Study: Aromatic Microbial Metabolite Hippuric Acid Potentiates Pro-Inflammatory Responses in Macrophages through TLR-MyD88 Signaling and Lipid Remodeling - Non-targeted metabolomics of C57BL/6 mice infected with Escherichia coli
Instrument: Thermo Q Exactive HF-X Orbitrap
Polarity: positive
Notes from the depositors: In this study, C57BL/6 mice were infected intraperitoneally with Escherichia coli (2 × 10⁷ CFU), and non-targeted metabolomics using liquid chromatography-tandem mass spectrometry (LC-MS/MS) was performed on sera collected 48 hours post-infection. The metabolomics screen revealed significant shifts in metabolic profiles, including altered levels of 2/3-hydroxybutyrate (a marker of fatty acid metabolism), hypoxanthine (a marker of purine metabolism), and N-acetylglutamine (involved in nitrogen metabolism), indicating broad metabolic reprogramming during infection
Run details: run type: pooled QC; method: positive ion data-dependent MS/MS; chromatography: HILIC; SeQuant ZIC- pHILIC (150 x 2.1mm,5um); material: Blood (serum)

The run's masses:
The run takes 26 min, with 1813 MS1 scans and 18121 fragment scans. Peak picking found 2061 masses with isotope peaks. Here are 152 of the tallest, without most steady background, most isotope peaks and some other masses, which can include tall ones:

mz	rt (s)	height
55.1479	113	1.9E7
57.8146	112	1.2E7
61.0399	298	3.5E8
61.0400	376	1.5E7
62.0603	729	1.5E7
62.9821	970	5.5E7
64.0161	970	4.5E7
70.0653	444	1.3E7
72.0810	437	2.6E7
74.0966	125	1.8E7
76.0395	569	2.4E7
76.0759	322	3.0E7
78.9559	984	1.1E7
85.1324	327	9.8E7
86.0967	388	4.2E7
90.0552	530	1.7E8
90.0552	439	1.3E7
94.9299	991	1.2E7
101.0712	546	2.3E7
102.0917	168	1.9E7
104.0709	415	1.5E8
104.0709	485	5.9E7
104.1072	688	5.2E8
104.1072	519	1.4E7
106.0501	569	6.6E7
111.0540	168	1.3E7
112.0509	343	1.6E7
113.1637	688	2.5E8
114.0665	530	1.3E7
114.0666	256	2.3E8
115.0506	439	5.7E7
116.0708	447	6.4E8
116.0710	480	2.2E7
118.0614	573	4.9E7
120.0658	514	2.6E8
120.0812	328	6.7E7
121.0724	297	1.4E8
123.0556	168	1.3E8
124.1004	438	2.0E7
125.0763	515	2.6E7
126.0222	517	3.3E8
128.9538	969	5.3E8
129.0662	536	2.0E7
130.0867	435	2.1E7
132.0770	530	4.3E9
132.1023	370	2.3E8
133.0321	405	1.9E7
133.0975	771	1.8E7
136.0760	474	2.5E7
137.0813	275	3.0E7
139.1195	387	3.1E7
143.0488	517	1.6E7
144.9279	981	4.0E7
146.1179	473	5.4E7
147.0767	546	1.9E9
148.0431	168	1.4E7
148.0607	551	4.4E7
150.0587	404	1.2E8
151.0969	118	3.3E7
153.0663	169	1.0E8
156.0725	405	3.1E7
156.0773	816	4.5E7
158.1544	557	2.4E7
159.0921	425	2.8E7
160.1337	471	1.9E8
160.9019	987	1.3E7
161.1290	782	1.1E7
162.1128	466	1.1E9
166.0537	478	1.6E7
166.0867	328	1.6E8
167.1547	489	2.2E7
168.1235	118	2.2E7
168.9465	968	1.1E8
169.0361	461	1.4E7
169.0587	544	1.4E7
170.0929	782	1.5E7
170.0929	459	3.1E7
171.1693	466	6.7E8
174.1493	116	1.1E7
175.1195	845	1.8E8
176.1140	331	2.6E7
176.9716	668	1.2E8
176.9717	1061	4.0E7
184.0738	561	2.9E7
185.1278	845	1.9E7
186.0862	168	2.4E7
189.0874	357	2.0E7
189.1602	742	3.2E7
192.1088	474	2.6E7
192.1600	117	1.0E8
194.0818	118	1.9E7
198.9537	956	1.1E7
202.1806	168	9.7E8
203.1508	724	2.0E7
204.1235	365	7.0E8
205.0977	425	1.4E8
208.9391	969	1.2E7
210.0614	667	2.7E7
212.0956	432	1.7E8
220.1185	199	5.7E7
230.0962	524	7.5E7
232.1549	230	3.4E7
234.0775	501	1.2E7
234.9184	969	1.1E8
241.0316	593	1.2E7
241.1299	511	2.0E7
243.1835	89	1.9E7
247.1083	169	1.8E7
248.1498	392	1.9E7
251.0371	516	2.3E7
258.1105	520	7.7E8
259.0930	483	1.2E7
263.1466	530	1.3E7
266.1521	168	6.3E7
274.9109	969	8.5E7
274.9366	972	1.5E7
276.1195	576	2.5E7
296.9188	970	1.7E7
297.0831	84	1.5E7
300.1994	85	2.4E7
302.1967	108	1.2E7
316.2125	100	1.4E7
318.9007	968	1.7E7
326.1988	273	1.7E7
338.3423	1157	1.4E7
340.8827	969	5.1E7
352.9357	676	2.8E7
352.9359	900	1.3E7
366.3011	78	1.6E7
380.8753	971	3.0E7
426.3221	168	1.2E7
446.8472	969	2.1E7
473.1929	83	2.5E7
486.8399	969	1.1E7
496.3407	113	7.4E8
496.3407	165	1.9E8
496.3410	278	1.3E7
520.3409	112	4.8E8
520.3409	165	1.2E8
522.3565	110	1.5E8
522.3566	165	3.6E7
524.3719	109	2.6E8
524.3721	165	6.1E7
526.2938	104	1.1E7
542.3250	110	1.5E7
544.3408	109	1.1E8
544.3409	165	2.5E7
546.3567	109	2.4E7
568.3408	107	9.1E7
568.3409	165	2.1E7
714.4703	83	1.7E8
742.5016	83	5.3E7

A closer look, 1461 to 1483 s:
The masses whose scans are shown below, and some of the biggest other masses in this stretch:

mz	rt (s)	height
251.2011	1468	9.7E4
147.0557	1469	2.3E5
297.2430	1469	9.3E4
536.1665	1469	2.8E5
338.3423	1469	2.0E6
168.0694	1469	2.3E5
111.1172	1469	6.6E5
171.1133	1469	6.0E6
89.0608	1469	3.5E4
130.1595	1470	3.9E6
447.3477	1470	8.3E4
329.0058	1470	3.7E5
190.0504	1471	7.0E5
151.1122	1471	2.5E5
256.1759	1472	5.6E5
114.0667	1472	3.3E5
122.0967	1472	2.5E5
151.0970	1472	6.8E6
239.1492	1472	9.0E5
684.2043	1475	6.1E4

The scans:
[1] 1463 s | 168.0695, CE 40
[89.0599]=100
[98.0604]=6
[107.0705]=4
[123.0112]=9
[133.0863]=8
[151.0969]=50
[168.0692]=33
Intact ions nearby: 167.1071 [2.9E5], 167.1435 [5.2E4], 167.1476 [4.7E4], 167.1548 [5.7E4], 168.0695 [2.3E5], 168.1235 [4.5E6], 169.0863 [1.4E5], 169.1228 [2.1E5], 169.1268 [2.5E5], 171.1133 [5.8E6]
Ion formula probably C5H14NO3S+. This spectrum alone may not be enough to confirm it. The spectrum may be mixed.
Annotated peaks: m/z 89.0599 C4H9O2+ (CH5NOS lost); m/z 98.0604 C5H8NO+; m/z 107.0705 C4H11O3+ (CH3NS lost); m/z 123.0112 C3H7O3S+ (C2H7N lost); m/z 168.0692 C5H14NO3S+ precursor

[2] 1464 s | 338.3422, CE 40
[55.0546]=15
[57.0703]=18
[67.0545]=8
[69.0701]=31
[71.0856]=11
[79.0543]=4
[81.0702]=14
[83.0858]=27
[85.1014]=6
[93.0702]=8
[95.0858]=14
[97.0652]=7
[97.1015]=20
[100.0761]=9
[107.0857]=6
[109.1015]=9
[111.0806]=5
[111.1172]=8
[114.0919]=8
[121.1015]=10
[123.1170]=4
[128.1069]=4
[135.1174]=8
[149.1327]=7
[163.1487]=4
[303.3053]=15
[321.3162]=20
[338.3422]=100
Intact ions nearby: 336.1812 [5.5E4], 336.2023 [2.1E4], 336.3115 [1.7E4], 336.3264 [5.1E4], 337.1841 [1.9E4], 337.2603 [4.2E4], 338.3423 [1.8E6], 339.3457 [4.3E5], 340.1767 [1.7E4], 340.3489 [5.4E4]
Ion C22H44NO+, likely [M+H]+ of C22H43NO; structure open. Likely class: Fatty Acyls.
Annotated peaks: m/z 55.0546 C4H7+; m/z 57.0703 C4H9+; m/z 67.0545 C5H7+; m/z 69.0701 C5H9+; m/z 71.0856 C5H11+; m/z 79.0543 C6H7+; m/z 81.0702 C6H9+; m/z 83.0858 C6H11+; m/z 85.1014 C6H13+; m/z 93.0702 C7H9+; m/z 95.0858 C7H11+; m/z 97.0652 C6H9O+; m/z 97.1015 C7H13+; m/z 100.0761 C5H10NO+; m/z 107.0857 C8H11+; m/z 109.1015 C8H13+; m/z 111.0806 C7H11O+; m/z 111.1172 C8H15+; m/z 114.0919 C6H12NO+; m/z 121.1015 C9H13+; m/z 123.1170 C9H15+; m/z 128.1069 C7H14NO+; m/z 135.1174 C10H15+; m/z 149.1327 C11H17+; m/z 163.1487 C12H19+; m/z 303.3053 C22H39+ (H2O + NH3 lost); m/z 321.3162 C22H41O+ (NH3 lost); m/z 338.3422 C22H44NO+ precursor

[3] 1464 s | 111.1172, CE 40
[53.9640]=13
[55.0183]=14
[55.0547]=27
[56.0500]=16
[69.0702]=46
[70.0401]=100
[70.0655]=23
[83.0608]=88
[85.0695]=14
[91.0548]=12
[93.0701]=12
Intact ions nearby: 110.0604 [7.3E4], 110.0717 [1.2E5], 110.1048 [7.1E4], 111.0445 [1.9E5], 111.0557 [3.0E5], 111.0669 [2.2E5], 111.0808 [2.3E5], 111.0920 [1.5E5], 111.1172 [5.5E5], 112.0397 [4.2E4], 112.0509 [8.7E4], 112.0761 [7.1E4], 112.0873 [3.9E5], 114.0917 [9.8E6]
Losses from the precursor: C3H6 to 69.0702. Fragments with one fitting formula: 69.0702 C5H9+, 55.0547 C4H7+. The spectrum may be mixed.

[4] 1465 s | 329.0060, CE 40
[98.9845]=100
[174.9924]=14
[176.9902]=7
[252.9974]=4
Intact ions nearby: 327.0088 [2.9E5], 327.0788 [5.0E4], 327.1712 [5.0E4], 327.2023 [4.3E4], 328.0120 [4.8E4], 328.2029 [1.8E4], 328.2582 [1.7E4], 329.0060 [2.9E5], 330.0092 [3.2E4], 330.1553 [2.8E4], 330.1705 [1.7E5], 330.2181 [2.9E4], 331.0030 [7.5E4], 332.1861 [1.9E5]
Ion formula probably C9H19Cl3O4P+. Likely class: Organic phosphoric acids and derivatives. The selected precursor is its M+2 isotope peak.

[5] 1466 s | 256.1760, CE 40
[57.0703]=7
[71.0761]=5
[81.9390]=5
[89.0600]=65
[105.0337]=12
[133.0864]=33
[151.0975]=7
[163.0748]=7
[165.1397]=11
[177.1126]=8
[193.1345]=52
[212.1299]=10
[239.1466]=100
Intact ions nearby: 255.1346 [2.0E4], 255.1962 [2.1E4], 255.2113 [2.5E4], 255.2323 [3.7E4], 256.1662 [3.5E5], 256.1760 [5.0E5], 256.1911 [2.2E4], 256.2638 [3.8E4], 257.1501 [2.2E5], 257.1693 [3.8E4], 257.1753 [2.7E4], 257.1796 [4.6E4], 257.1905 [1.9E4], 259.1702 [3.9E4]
Ion formula probably C10H26NO6+. This spectrum alone may not be enough to confirm it.

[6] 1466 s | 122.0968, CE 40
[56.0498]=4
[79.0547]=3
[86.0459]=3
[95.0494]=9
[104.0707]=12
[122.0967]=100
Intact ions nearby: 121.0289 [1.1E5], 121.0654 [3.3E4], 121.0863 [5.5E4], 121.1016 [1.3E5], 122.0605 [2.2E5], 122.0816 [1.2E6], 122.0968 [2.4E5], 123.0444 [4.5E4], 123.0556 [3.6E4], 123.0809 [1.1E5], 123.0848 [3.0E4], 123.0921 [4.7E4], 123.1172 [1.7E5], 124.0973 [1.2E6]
Ion formula probably C8H12N+. The spectrum may be mixed.

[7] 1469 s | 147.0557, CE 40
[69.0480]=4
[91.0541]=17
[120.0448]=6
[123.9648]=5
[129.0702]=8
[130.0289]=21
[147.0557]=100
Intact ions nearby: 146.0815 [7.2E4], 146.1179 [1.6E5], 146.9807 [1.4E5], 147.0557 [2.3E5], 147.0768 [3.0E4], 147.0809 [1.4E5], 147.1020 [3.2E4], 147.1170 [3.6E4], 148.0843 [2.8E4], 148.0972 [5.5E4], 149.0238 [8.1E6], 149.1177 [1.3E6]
Ion C8H7N2O+, likely [M+H]+ of C8H6N2O; structure open. The spectrum may be mixed.
Annotated peaks: m/z 91.0541 C7H7+ (CN2O lost); m/z 120.0448 C7H6NO+ (HCN lost); m/z 147.0557 C8H7N2O+ precursor
Structure candidates for C8H6N2O [M+H]+, most likely first: 3-aminoisoindol-1-one, NC1=NC(=O)c2ccccc21: 14%; 2-benzofuran-1,3-diimine, N=C1OC(=N)c2ccccc21: 8%; 2H-phthalazin-1-one, O=c1[nH]ncc2ccccc12: 5%; 4-quinazolinol, Oc1ncnc2ccccc12: 5%; none of these: 68%

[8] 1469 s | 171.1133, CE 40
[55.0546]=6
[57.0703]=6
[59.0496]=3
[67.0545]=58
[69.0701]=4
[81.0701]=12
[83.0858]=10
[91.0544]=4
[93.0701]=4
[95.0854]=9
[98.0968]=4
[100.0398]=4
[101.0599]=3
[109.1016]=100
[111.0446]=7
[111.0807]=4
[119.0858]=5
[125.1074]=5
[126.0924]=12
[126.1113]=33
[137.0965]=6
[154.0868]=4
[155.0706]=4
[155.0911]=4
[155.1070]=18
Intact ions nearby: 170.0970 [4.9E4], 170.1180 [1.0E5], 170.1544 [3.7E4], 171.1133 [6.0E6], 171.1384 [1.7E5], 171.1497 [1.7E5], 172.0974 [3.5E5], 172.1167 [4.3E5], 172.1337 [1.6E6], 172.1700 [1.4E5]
The ion is C8H15N2O2+.

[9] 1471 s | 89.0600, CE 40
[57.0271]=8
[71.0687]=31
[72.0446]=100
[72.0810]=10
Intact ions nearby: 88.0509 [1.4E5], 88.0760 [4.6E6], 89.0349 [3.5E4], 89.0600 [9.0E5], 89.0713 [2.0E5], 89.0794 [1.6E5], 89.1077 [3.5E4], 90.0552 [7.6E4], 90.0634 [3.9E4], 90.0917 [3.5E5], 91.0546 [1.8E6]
Ion formula probably C4H9O2+.

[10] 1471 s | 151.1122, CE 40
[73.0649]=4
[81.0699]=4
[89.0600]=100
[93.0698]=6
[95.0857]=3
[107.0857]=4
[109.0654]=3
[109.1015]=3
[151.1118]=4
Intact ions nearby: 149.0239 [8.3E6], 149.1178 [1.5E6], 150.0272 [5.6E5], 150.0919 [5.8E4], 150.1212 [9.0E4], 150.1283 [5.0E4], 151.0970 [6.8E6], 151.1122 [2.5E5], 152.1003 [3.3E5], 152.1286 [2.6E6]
The ion is C10H15O+. Much of the strong signal is not assigned to this ion. The spectrum may be mixed.

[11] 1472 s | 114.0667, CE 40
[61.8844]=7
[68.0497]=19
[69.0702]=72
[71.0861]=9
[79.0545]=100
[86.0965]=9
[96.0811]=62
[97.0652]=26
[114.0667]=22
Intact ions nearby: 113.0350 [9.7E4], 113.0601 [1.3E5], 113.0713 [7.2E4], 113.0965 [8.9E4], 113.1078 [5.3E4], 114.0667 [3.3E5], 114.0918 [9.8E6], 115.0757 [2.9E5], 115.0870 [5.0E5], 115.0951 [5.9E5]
Ion formula probably C4H8N3O+. The spectrum may be mixed.

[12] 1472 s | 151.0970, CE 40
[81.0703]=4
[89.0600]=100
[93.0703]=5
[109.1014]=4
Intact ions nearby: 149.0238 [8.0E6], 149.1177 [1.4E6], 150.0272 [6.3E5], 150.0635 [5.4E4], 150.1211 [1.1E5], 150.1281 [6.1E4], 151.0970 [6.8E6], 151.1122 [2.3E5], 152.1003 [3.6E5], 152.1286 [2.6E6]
Tentatively Triethylene glycol, OCCOCCOCCO or a related isomer (C6H14O4, [M+H]+). Likely class: Organooxygen compounds.
Annotated peaks: m/z 89.0600 C4H9O2+ (C2H6O2 lost)
Structure candidates for C6H14O4 [M+H]+, most likely first: Triethylene glycol, OCCOCCOCCO: 45%; none of these: 55%

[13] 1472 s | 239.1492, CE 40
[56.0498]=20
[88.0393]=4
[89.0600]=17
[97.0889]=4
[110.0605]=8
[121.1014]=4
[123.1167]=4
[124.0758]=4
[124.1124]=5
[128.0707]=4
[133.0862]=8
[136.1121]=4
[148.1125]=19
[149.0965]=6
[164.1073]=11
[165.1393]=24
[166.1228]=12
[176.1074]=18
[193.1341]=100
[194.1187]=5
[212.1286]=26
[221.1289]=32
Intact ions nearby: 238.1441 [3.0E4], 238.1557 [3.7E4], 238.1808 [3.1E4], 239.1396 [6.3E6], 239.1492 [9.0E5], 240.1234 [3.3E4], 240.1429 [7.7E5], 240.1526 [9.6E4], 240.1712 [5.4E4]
Fragments with one fitting formula: 166.1228 C10H16NO+, 165.1393 C10H17N2+, 164.1073 C10H14NO+, 133.0862 C6H13O3+, 124.1124 C8H14N+, 110.0605 C6H8NO+, 89.0600 C4H9O2+, 56.0498 C3H6N+. Commonly read as 89.0600 (polyethylene glycol unit), though other structures fit. The spectrum may be mixed.

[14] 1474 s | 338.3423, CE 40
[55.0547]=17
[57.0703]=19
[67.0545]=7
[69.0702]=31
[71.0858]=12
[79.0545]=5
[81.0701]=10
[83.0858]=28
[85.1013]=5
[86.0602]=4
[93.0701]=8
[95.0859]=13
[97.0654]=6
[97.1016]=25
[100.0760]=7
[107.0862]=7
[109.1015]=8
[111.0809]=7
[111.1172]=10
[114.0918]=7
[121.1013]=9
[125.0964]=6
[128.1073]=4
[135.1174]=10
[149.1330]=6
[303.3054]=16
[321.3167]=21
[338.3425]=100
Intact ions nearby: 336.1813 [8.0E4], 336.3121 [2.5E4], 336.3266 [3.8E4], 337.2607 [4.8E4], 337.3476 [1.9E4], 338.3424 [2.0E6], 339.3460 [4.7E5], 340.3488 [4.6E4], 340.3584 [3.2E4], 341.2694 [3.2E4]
Ion C22H44NO+, likely [M+H]+ of C22H43NO; structure open. Likely class: Fatty Acyls.
Annotated peaks: m/z 55.0547 C4H7+; m/z 57.0703 C4H9+; m/z 67.0545 C5H7+; m/z 69.0702 C5H9+; m/z 71.0858 C5H11+; m/z 79.0545 C6H7+; m/z 81.0701 C6H9+; m/z 83.0858 C6H11+; m/z 85.1013 C6H13+; m/z 86.0602 C4H8NO+; m/z 93.0701 C7H9+; m/z 95.0859 C7H11+; m/z 97.0654 C6H9O+; m/z 97.1016 C7H13+; m/z 100.0760 C5H10NO+; m/z 107.0862 C8H11+; m/z 109.1015 C8H13+; m/z 111.0809 C7H11O+; m/z 111.1172 C8H15+; m/z 114.0918 C6H12NO+; m/z 121.1013 C9H13+; m/z 125.0964 C8H13O+; m/z 128.1073 C7H14NO+; m/z 135.1174 C10H15+; m/z 149.1330 C11H17+; m/z 303.3054 C22H39+ (H2O + NH3 lost); m/z 321.3167 C22H41O+ (NH3 lost); m/z 338.3425 C22H44NO+ precursor

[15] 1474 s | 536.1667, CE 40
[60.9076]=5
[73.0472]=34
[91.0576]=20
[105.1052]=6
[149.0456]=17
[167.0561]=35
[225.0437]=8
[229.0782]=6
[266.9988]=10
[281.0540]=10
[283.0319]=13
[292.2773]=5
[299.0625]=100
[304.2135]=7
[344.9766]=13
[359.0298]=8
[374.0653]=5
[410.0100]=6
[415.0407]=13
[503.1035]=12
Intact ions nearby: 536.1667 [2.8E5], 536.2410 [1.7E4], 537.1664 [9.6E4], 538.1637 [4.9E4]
Reads as siloxane background ion.

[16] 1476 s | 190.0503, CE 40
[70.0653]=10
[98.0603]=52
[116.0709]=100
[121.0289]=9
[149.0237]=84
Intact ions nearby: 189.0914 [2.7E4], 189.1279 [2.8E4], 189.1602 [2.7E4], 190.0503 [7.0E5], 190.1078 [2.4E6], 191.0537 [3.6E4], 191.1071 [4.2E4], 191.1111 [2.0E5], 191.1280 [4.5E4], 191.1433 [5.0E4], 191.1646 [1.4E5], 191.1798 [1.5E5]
Ion formula probably C10H8NO3+. The spectrum may be mixed.

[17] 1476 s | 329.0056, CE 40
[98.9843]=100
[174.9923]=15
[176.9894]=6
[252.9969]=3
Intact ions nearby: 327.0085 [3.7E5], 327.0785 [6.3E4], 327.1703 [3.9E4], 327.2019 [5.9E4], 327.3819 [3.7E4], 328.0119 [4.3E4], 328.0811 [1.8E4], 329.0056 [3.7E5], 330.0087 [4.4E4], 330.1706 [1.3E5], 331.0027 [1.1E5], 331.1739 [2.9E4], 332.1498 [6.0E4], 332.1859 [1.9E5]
The ion is C9H19Cl3O4P+. Likely class: Organic phosphoric acids and derivatives. The selected precursor is its M+2 isotope peak.

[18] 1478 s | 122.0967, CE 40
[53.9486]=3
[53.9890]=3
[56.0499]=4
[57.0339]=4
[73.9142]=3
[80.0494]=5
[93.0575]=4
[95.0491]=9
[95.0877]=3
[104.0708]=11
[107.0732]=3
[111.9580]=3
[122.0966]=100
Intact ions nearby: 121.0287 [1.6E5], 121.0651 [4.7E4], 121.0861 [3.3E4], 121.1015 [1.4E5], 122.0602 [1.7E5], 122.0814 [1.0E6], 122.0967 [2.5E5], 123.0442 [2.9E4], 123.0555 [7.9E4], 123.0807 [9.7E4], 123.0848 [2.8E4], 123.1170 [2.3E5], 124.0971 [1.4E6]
Ion C8H12N+, likely [M+H]+ of C8H11N; structure open. The spectrum may be mixed.

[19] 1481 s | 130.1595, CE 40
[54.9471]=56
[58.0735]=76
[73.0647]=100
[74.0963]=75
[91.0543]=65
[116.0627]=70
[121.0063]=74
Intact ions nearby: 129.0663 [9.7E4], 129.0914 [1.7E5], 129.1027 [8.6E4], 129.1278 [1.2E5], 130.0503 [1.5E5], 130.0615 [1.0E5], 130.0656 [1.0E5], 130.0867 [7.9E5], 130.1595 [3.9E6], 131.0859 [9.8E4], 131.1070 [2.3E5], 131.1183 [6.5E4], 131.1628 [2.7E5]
Ion formula probably C8H20N+. Much of the strong signal is not assigned to this ion.

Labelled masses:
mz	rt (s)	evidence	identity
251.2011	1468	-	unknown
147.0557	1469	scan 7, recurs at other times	probably C8H6N2O [M+H]+ (the spectrum may be mixed) (perhaps background, or a peak's tail)
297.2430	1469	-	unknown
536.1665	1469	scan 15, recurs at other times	probably a siloxane background ion (perhaps background, or a peak's tail)
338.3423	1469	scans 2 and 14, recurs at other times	probably C22H43NO [M+H]+ (perhaps background, or a peak's tail)
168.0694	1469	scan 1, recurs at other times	tentatively C5H14NO3S+ (the spectrum may be mixed) (perhaps background, or a peak's tail)
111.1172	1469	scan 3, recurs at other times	unknown (perhaps background, or a peak's tail)
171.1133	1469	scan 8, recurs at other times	probably C8H15N2O2+ (perhaps background, or a peak's tail)
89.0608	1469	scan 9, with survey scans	probably an isotope peak of 87.0637, and not the ion that its scan alone suggests
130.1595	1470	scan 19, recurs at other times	tentatively C8H20N+ (the spectrum may be mixed) (perhaps background, or a peak's tail)
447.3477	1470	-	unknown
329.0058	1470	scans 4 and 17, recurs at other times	perhaps an isotope peak of C9H19Cl3O4P+ (perhaps background, or a peak's tail)
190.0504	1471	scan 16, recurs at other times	tentatively C10H8NO3+ (the spectrum may be mixed) (perhaps background, or a peak's tail)
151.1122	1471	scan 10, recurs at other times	probably C10H15O+ (the spectrum may be mixed) (perhaps background, or a peak's tail)
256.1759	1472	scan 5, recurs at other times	tentatively C10H26NO6+ (perhaps background, or a peak's tail)
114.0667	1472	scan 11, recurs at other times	tentatively C4H8N3O+ (the spectrum may be mixed) (perhaps background, or a peak's tail)
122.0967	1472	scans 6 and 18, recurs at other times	probably C8H11N [M+H]+ (the spectrum may be mixed) (perhaps background, or a peak's tail)
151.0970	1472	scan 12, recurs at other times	tentatively Triethylene glycol or an isomer, C6H14O4 [M+H]+, usually a lab contaminant (perhaps background, or a peak's tail)
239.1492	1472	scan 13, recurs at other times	unknown (perhaps background, or a peak's tail)
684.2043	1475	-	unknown